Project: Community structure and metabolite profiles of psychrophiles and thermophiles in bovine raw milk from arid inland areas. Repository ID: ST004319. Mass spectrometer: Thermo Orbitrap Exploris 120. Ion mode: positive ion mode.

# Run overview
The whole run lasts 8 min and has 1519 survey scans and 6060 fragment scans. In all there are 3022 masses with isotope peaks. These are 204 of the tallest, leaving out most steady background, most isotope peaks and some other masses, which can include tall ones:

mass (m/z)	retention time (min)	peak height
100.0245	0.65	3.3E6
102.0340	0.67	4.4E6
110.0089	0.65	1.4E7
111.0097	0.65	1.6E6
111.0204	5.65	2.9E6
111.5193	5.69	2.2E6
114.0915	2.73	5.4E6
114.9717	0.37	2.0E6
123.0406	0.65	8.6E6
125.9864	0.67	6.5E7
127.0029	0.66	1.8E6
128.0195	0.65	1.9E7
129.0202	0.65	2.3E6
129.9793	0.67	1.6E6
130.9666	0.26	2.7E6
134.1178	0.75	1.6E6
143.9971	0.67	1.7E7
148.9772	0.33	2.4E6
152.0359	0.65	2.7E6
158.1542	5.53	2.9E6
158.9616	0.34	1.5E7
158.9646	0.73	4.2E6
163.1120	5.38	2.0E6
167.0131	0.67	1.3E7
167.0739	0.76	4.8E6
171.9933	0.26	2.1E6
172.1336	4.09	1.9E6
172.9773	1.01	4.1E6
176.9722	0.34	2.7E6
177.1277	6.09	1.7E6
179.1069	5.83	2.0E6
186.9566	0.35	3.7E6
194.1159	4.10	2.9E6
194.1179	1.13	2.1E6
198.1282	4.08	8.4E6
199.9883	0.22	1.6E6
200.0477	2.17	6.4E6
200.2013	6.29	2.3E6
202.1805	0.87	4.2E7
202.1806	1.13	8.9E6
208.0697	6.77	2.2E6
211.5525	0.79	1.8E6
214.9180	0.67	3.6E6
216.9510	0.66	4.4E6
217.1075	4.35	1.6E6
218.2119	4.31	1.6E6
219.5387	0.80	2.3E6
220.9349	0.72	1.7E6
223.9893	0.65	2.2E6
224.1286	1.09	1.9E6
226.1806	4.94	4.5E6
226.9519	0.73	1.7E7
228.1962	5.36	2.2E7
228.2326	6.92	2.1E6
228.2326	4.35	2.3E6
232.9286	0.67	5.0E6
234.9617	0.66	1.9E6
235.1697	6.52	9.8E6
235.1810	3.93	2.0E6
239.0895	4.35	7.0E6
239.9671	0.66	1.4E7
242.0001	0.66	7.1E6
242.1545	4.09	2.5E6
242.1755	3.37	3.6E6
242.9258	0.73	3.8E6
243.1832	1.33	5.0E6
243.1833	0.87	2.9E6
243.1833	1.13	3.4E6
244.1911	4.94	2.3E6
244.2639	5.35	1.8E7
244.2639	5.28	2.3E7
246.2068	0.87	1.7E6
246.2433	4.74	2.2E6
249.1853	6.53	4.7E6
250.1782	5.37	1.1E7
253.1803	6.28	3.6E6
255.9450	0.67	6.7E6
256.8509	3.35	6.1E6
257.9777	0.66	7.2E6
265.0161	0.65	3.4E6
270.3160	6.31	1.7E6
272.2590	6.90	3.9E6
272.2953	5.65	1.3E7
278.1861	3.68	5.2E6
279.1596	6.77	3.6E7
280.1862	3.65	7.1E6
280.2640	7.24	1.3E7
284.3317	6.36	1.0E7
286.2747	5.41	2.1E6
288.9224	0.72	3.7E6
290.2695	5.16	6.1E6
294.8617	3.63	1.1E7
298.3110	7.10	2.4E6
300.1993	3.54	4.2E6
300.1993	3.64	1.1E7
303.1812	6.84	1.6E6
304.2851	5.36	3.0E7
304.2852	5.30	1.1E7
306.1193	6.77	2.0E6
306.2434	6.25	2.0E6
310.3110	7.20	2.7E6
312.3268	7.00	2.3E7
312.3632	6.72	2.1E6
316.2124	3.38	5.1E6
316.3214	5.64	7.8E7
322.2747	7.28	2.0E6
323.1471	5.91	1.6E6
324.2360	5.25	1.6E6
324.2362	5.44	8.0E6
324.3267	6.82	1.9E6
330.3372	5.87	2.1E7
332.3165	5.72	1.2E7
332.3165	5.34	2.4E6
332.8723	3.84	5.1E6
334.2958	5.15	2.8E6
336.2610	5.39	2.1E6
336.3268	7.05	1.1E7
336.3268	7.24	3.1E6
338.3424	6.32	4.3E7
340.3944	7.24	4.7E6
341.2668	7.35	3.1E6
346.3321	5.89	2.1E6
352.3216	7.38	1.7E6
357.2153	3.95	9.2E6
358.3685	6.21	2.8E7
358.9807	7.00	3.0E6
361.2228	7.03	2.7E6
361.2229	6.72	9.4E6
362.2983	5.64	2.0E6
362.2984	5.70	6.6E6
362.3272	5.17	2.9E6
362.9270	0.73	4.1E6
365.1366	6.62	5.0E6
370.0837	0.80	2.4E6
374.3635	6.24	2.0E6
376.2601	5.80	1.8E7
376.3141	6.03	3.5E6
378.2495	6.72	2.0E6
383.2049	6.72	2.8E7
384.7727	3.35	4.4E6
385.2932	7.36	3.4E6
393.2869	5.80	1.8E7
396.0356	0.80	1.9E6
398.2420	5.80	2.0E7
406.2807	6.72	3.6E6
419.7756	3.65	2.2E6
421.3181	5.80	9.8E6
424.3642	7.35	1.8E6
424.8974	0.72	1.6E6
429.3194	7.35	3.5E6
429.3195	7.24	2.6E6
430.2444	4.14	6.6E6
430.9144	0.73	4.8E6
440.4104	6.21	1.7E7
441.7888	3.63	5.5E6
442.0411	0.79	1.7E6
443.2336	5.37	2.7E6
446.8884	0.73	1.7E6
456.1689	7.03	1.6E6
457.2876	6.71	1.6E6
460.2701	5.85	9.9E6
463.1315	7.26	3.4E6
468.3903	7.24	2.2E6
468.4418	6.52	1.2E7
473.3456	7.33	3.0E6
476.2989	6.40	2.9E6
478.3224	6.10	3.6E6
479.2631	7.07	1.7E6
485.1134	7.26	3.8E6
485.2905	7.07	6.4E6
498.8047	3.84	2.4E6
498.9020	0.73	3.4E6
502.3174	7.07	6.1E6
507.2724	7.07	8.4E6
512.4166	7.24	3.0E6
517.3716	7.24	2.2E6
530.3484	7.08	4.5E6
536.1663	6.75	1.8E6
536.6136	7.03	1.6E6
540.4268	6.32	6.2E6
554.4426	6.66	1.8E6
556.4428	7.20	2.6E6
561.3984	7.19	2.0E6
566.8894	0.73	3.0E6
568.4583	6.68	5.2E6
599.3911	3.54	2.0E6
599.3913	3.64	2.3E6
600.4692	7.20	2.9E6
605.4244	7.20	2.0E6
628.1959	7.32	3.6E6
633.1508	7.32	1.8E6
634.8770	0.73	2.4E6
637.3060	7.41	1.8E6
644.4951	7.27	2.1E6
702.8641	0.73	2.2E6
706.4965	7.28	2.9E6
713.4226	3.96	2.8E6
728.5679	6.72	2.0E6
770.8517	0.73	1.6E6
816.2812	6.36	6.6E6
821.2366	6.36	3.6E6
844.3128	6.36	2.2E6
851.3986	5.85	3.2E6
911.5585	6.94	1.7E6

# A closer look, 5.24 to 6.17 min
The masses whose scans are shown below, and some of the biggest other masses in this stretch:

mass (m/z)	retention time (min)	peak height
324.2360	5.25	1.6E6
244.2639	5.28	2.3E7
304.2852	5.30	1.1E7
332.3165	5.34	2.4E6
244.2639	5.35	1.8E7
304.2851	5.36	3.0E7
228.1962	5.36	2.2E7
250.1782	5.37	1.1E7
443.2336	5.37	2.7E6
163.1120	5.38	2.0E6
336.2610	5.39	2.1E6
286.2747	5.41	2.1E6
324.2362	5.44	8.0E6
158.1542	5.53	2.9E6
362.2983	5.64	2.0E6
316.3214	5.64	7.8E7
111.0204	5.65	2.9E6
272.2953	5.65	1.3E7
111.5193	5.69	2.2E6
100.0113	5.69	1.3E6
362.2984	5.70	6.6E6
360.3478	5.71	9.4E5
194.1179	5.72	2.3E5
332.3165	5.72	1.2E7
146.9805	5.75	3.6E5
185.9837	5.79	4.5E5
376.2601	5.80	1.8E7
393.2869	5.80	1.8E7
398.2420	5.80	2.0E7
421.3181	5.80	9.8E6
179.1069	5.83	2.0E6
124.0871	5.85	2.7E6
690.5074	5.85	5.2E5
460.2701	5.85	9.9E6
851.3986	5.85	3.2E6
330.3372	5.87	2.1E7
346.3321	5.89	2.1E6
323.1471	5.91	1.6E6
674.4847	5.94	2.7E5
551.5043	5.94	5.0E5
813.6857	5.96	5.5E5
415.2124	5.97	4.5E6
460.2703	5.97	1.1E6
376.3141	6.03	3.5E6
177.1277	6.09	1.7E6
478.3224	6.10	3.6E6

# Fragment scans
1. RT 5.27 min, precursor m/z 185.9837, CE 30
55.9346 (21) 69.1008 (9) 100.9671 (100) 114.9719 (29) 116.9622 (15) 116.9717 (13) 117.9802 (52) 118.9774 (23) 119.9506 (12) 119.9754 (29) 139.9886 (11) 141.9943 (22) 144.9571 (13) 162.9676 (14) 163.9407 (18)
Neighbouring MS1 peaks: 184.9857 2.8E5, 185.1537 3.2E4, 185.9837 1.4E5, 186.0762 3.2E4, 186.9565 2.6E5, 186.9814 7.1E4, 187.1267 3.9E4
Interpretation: Likely inorganic or metal-containing ion.

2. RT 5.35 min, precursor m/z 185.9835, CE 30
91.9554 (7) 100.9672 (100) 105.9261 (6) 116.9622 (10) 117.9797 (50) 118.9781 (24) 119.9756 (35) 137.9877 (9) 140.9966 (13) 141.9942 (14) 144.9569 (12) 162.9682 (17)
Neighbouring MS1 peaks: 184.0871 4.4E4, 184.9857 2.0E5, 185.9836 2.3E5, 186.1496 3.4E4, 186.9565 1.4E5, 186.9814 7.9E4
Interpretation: Likely inorganic or metal-containing ion.

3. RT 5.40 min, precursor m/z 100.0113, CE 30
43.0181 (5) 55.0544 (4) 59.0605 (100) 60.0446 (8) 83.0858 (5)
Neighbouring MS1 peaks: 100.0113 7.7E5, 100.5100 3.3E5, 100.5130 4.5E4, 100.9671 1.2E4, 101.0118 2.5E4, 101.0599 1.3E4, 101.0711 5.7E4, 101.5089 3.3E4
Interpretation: No confident match or formula.

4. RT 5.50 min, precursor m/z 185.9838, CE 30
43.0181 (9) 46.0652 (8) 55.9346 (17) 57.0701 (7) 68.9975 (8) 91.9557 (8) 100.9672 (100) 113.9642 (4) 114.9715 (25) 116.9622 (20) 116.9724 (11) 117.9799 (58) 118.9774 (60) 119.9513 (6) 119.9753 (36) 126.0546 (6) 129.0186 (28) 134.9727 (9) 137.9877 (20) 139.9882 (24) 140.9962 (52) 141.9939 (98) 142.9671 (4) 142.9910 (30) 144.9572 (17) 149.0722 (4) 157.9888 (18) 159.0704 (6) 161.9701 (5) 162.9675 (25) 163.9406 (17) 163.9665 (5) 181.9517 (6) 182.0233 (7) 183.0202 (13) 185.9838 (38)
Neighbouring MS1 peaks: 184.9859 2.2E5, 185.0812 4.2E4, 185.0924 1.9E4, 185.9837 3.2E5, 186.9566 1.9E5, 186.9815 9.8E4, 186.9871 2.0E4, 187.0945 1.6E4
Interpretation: Likely inorganic or metal-containing ion.

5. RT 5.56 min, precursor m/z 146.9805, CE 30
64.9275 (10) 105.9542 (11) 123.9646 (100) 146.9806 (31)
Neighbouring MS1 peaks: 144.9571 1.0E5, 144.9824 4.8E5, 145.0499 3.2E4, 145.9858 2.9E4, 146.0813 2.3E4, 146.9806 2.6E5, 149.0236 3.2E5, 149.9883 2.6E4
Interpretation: Reads as magnesium adduct ion (MgC2H4N2O2Cl+).

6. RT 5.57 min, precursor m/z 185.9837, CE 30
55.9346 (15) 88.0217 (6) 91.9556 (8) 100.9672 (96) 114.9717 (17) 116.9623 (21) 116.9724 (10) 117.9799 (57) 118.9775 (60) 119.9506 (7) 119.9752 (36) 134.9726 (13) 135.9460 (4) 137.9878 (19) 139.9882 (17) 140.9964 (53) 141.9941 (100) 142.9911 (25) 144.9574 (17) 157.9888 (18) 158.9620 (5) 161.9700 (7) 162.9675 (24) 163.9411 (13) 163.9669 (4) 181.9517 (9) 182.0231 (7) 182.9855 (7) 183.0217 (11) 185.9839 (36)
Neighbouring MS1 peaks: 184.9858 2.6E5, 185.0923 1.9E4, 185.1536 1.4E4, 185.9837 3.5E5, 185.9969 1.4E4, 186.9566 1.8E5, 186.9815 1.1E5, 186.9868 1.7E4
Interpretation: Likely inorganic or metal-containing ion.

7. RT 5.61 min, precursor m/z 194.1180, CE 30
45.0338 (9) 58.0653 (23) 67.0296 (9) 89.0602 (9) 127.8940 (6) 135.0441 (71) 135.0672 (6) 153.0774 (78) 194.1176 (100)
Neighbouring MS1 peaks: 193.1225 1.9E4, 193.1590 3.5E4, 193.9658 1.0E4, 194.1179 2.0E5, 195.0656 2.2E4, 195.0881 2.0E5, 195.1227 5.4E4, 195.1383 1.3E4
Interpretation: Likely formula C11H16NO2 ([M]+, ion C11H16NO2+).
Annotated peaks:
- 45.0338 = C2H5O+
- 58.0653 = C3H8N+
- 135.0441 = C8H7O2+
- 194.1176 = C11H16NO2+ (precursor)
Candidates for C11H16NO2 [M]+, with the chance of each:
- (3-carboxyphenyl)methyl-trimethylazanium, C[N+](C)(C)Cc1cccc(C(=O)O)c1, p=23%
- (4-carboxyphenyl)methyl-trimethylazanium, C[N+](C)(C)Cc1ccc(C(=O)O)cc1, p=23%
- something else, p=54%

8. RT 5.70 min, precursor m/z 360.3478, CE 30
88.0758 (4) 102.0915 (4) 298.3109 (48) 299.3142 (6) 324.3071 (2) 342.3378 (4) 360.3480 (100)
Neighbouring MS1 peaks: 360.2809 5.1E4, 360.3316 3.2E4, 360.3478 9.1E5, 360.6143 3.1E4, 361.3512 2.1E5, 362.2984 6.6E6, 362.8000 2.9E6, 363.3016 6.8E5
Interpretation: Likely formula C21H45NO3 ([M+H]+, ion C21H46NO3+).
Annotated peaks:
- 88.0758 = C4H10NO+
- 102.0915 = C5H12NO+
- 298.3109 = C19H40NO+
- 342.3378 = C21H44NO2+
- 360.3480 = C21H46NO3+ (precursor)
Candidates for C21H45NO3 [M+H]+, with the chance of each:
- CCCCCCCCCCCCCCCN(CCO)CCOCCO (in silico), p=21%
- something else, p=79%

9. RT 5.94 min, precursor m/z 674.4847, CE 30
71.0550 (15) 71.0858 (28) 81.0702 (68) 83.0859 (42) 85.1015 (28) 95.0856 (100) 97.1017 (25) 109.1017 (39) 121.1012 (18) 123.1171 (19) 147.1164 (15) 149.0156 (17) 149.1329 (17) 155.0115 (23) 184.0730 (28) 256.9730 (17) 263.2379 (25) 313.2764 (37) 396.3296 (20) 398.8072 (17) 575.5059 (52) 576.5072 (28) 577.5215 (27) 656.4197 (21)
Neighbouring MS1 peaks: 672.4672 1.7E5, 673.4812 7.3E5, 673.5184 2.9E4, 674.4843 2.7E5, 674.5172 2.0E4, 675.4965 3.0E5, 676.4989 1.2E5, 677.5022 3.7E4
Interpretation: Probably PA 34:2, C37H69O8P, as [M+H]+. What was isolated is the M+1 isotope of that ion.

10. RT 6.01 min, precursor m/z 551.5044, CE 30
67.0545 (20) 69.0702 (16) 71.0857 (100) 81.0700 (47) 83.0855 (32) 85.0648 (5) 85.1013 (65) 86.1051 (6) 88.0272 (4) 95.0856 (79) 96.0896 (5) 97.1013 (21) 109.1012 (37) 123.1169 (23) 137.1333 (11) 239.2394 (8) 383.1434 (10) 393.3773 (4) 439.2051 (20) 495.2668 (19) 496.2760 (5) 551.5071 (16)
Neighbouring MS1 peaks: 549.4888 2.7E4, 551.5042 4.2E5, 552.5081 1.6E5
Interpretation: Composition C35H67O4+; not identified further.
Annotated peaks:
- 67.0545 = C5H7+
- 69.0702 = C5H9+
- 71.0857 = C5H11+
- 81.0700 = C6H9+
- 83.0855 = C6H11+
- 85.0648 = C5H9O+
- 85.1013 = C6H13+
- 95.0856 = C7H11+
- 97.1013 = C7H13+
- 109.1012 = C8H13+
- 123.1169 = C9H15+
- 137.1333 = C10H17+
- 551.5071 = C35H67O4+ (precursor)

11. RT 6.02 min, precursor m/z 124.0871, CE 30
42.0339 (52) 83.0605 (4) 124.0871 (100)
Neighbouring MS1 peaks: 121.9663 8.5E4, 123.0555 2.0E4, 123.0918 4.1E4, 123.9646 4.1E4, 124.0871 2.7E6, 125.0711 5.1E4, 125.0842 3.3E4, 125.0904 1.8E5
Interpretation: Likely formula C6H9N3 ([M+H]+, ion C6H10N3+).
Annotated peaks:
- 42.0339 = C2H4N+
- 83.0605 = C4H7N2+
- 124.0871 = C6H10N3+ (precursor)
Candidates for C6H9N3 [M+H]+, with the chance of each:
- 2,4,6-trimethyl-1,3,5-triazine, Cc1nc(C)nc(C)n1, p=43%
- 3,3'-Iminobispropanenitrile, N#CCCNCCC#N, p=10%
- 2,5-dimethylpyrimidin-4-amine, Cc1ncc(C)c(N)n1, p=3%
- something else, p=44%

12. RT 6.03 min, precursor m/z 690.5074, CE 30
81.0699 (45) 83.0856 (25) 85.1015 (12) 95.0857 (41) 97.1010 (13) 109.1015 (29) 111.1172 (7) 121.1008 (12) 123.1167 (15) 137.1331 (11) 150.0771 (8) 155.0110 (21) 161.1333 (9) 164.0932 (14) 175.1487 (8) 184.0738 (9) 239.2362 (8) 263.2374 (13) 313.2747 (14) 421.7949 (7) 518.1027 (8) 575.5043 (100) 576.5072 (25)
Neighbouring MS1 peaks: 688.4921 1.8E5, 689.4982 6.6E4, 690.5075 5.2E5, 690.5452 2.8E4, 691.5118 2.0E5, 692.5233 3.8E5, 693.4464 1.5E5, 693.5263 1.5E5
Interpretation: Composition C37H73NO8P+; not identified further. Likely class: Glycerophospholipids.
Annotated peaks:
- 81.0699 = C6H9+
- 83.0856 = C6H11+
- 85.1015 = C6H13+
- 95.0857 = C7H11+
- 97.1010 = C7H13+
- 109.1015 = C8H13+
- 111.1172 = C8H15+
- 121.1008 = C9H13+
- 123.1167 = C9H15+
- 137.1331 = C10H17+
- 150.0771 = C5H12NO4+
- 155.0110 = C3H8O5P+
- 161.1333 = C12H17+
- 175.1487 = C13H19+
- 184.0738 = C5H15NO4P+
- 263.2374 = C18H31O+
- 313.2747 = C19H37O3+

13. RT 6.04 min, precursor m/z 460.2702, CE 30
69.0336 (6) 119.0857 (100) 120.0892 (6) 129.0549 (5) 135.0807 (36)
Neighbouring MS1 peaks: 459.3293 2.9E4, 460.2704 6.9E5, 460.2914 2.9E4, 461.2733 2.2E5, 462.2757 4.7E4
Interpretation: Level 4: C26H38NO6+.
Annotated peaks:
- 69.0336 = C4H5O+
- 119.0857 = C9H11+
- 129.0549 = C6H9O3+
- 135.0807 = C9H11O+

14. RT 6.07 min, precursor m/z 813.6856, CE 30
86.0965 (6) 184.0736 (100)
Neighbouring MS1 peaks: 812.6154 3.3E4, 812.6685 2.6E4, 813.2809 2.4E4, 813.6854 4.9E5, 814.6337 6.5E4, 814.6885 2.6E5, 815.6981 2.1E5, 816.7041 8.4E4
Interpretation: [M+H]+ of SM 42:2;O2, C47H93N2O6P.
Annotated peaks:
- 86.0965 = C5H12N+
- 184.0736 = C5H15NO4P+

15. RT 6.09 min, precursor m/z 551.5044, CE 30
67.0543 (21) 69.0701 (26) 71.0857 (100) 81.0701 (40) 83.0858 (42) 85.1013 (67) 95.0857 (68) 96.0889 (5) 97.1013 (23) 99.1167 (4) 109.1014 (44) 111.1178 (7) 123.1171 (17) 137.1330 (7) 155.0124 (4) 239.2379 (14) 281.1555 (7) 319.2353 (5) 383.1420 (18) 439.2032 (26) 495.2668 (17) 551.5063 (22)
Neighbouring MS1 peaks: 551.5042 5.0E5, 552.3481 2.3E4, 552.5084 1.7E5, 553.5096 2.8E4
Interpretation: Composition C35H67O4+; not identified further. Likely class: Glycerolipids.
Annotated peaks:
- 67.0543 = C5H7+
- 69.0701 = C5H9+
- 71.0857 = C5H11+
- 81.0701 = C6H9+
- 83.0858 = C6H11+
- 85.1013 = C6H13+
- 95.0857 = C7H11+
- 97.1013 = C7H13+
- 99.1167 = C7H15+
- 109.1014 = C8H13+
- 111.1178 = C8H15+
- 123.1171 = C9H15+
- 137.1330 = C10H17+
- 239.2379 = C16H31O+
- 551.5063 = C35H67O4+ (precursor)

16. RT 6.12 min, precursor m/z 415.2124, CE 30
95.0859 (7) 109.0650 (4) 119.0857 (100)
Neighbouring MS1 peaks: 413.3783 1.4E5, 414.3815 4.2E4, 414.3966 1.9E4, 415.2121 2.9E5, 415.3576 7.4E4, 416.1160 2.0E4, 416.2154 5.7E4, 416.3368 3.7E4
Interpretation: Ion formula probably C24H31O6+.
Annotated peaks:
- 95.0859 = C7H11+
- 109.0650 = C7H9O+
- 119.0857 = C9H11+
Candidates for C24H30O6 [M+H]+, with the chance of each:
- Dimethyldibenzylidene sorbitol, Cc1ccc(C2OC3COC(c4ccc(C)c(C)c4)OC3C(C(O)CO)O2)cc1C, p=15%
- CCc1ccc(C2OC3COC(c4ccc(CC)cc4)OC3C(C(O)CO)O2)cc1, p=4%
- something else, p=81%

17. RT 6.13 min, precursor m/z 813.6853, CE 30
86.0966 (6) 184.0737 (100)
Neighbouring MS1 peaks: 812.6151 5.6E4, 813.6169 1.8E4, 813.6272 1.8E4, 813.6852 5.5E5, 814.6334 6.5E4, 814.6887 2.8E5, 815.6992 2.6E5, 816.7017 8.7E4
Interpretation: Fragments are those of a sphingomyelin. Mass fits SM 42:2;O2, C47H93N2O6P, as [M+H]+.
Annotated peaks:
- 86.0966 = C5H12N+
- 184.0737 = C5H15NO4P+

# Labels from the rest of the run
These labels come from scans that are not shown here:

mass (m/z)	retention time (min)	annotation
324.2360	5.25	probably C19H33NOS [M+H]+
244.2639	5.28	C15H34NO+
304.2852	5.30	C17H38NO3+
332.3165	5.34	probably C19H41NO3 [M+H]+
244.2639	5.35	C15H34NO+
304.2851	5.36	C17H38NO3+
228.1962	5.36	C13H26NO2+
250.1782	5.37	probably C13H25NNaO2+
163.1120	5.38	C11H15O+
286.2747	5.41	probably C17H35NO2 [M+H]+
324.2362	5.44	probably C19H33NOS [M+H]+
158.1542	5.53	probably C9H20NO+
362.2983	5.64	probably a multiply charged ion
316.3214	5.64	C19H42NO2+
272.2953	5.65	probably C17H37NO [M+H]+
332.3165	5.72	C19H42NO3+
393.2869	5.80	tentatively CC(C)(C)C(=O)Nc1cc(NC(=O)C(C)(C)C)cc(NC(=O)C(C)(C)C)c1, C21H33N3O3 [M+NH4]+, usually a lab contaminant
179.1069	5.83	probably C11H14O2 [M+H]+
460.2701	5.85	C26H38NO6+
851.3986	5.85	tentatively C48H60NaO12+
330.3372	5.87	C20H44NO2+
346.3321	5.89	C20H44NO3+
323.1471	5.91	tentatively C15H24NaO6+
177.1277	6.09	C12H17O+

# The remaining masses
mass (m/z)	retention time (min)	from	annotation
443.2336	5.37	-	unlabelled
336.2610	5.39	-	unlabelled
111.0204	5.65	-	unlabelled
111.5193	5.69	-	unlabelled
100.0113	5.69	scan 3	unlabelled
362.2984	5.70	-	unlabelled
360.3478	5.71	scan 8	probably C21H45NO3 [M+H]+
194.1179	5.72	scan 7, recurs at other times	probably C11H16NO2 [M]+ (perhaps background, or a peak's tail)
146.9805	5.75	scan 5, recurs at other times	probably a magnesium adduct ion (perhaps background, or a peak's tail)
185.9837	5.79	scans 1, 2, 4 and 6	probably an inorganic or metal-containing ion
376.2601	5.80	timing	probably [M+H]+ of the molecule that gives 393.2869 (C21H33N3O3), usually a lab contaminant
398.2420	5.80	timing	probably [M+Na]+ of the molecule that gives 393.2869 (C21H33N3O3), usually a lab contaminant
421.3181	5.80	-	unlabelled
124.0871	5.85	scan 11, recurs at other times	probably C6H9N3 [M+H]+ (perhaps background, or a peak's tail)
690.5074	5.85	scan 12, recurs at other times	C37H73NO8P+ (perhaps background, or a peak's tail)
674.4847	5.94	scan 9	perhaps an isotope peak of C37H70O8P+
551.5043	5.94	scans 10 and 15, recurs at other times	C35H67O4+ (perhaps background, or a peak's tail)
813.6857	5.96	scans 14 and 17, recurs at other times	SM 42:2;O2, C47H93N2O6P [M+H]+ (perhaps background, or a peak's tail)
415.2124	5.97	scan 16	tentatively C24H31O6+
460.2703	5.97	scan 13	C26H38NO6+
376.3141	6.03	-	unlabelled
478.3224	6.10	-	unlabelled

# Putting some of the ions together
- At 5.80 min, 3 masses probably come from one molecule, tentatively CC(C)(C)C(=O)Nc1cc(NC(=O)C(C)(C)C)cc(NC(=O)C(C)(C)C)c1 (C21H33N3O3), usually a lab contaminant: 393.2869 [M+NH4]+, 376.2601 [M+H]+ and 398.2420 [M+Na]+.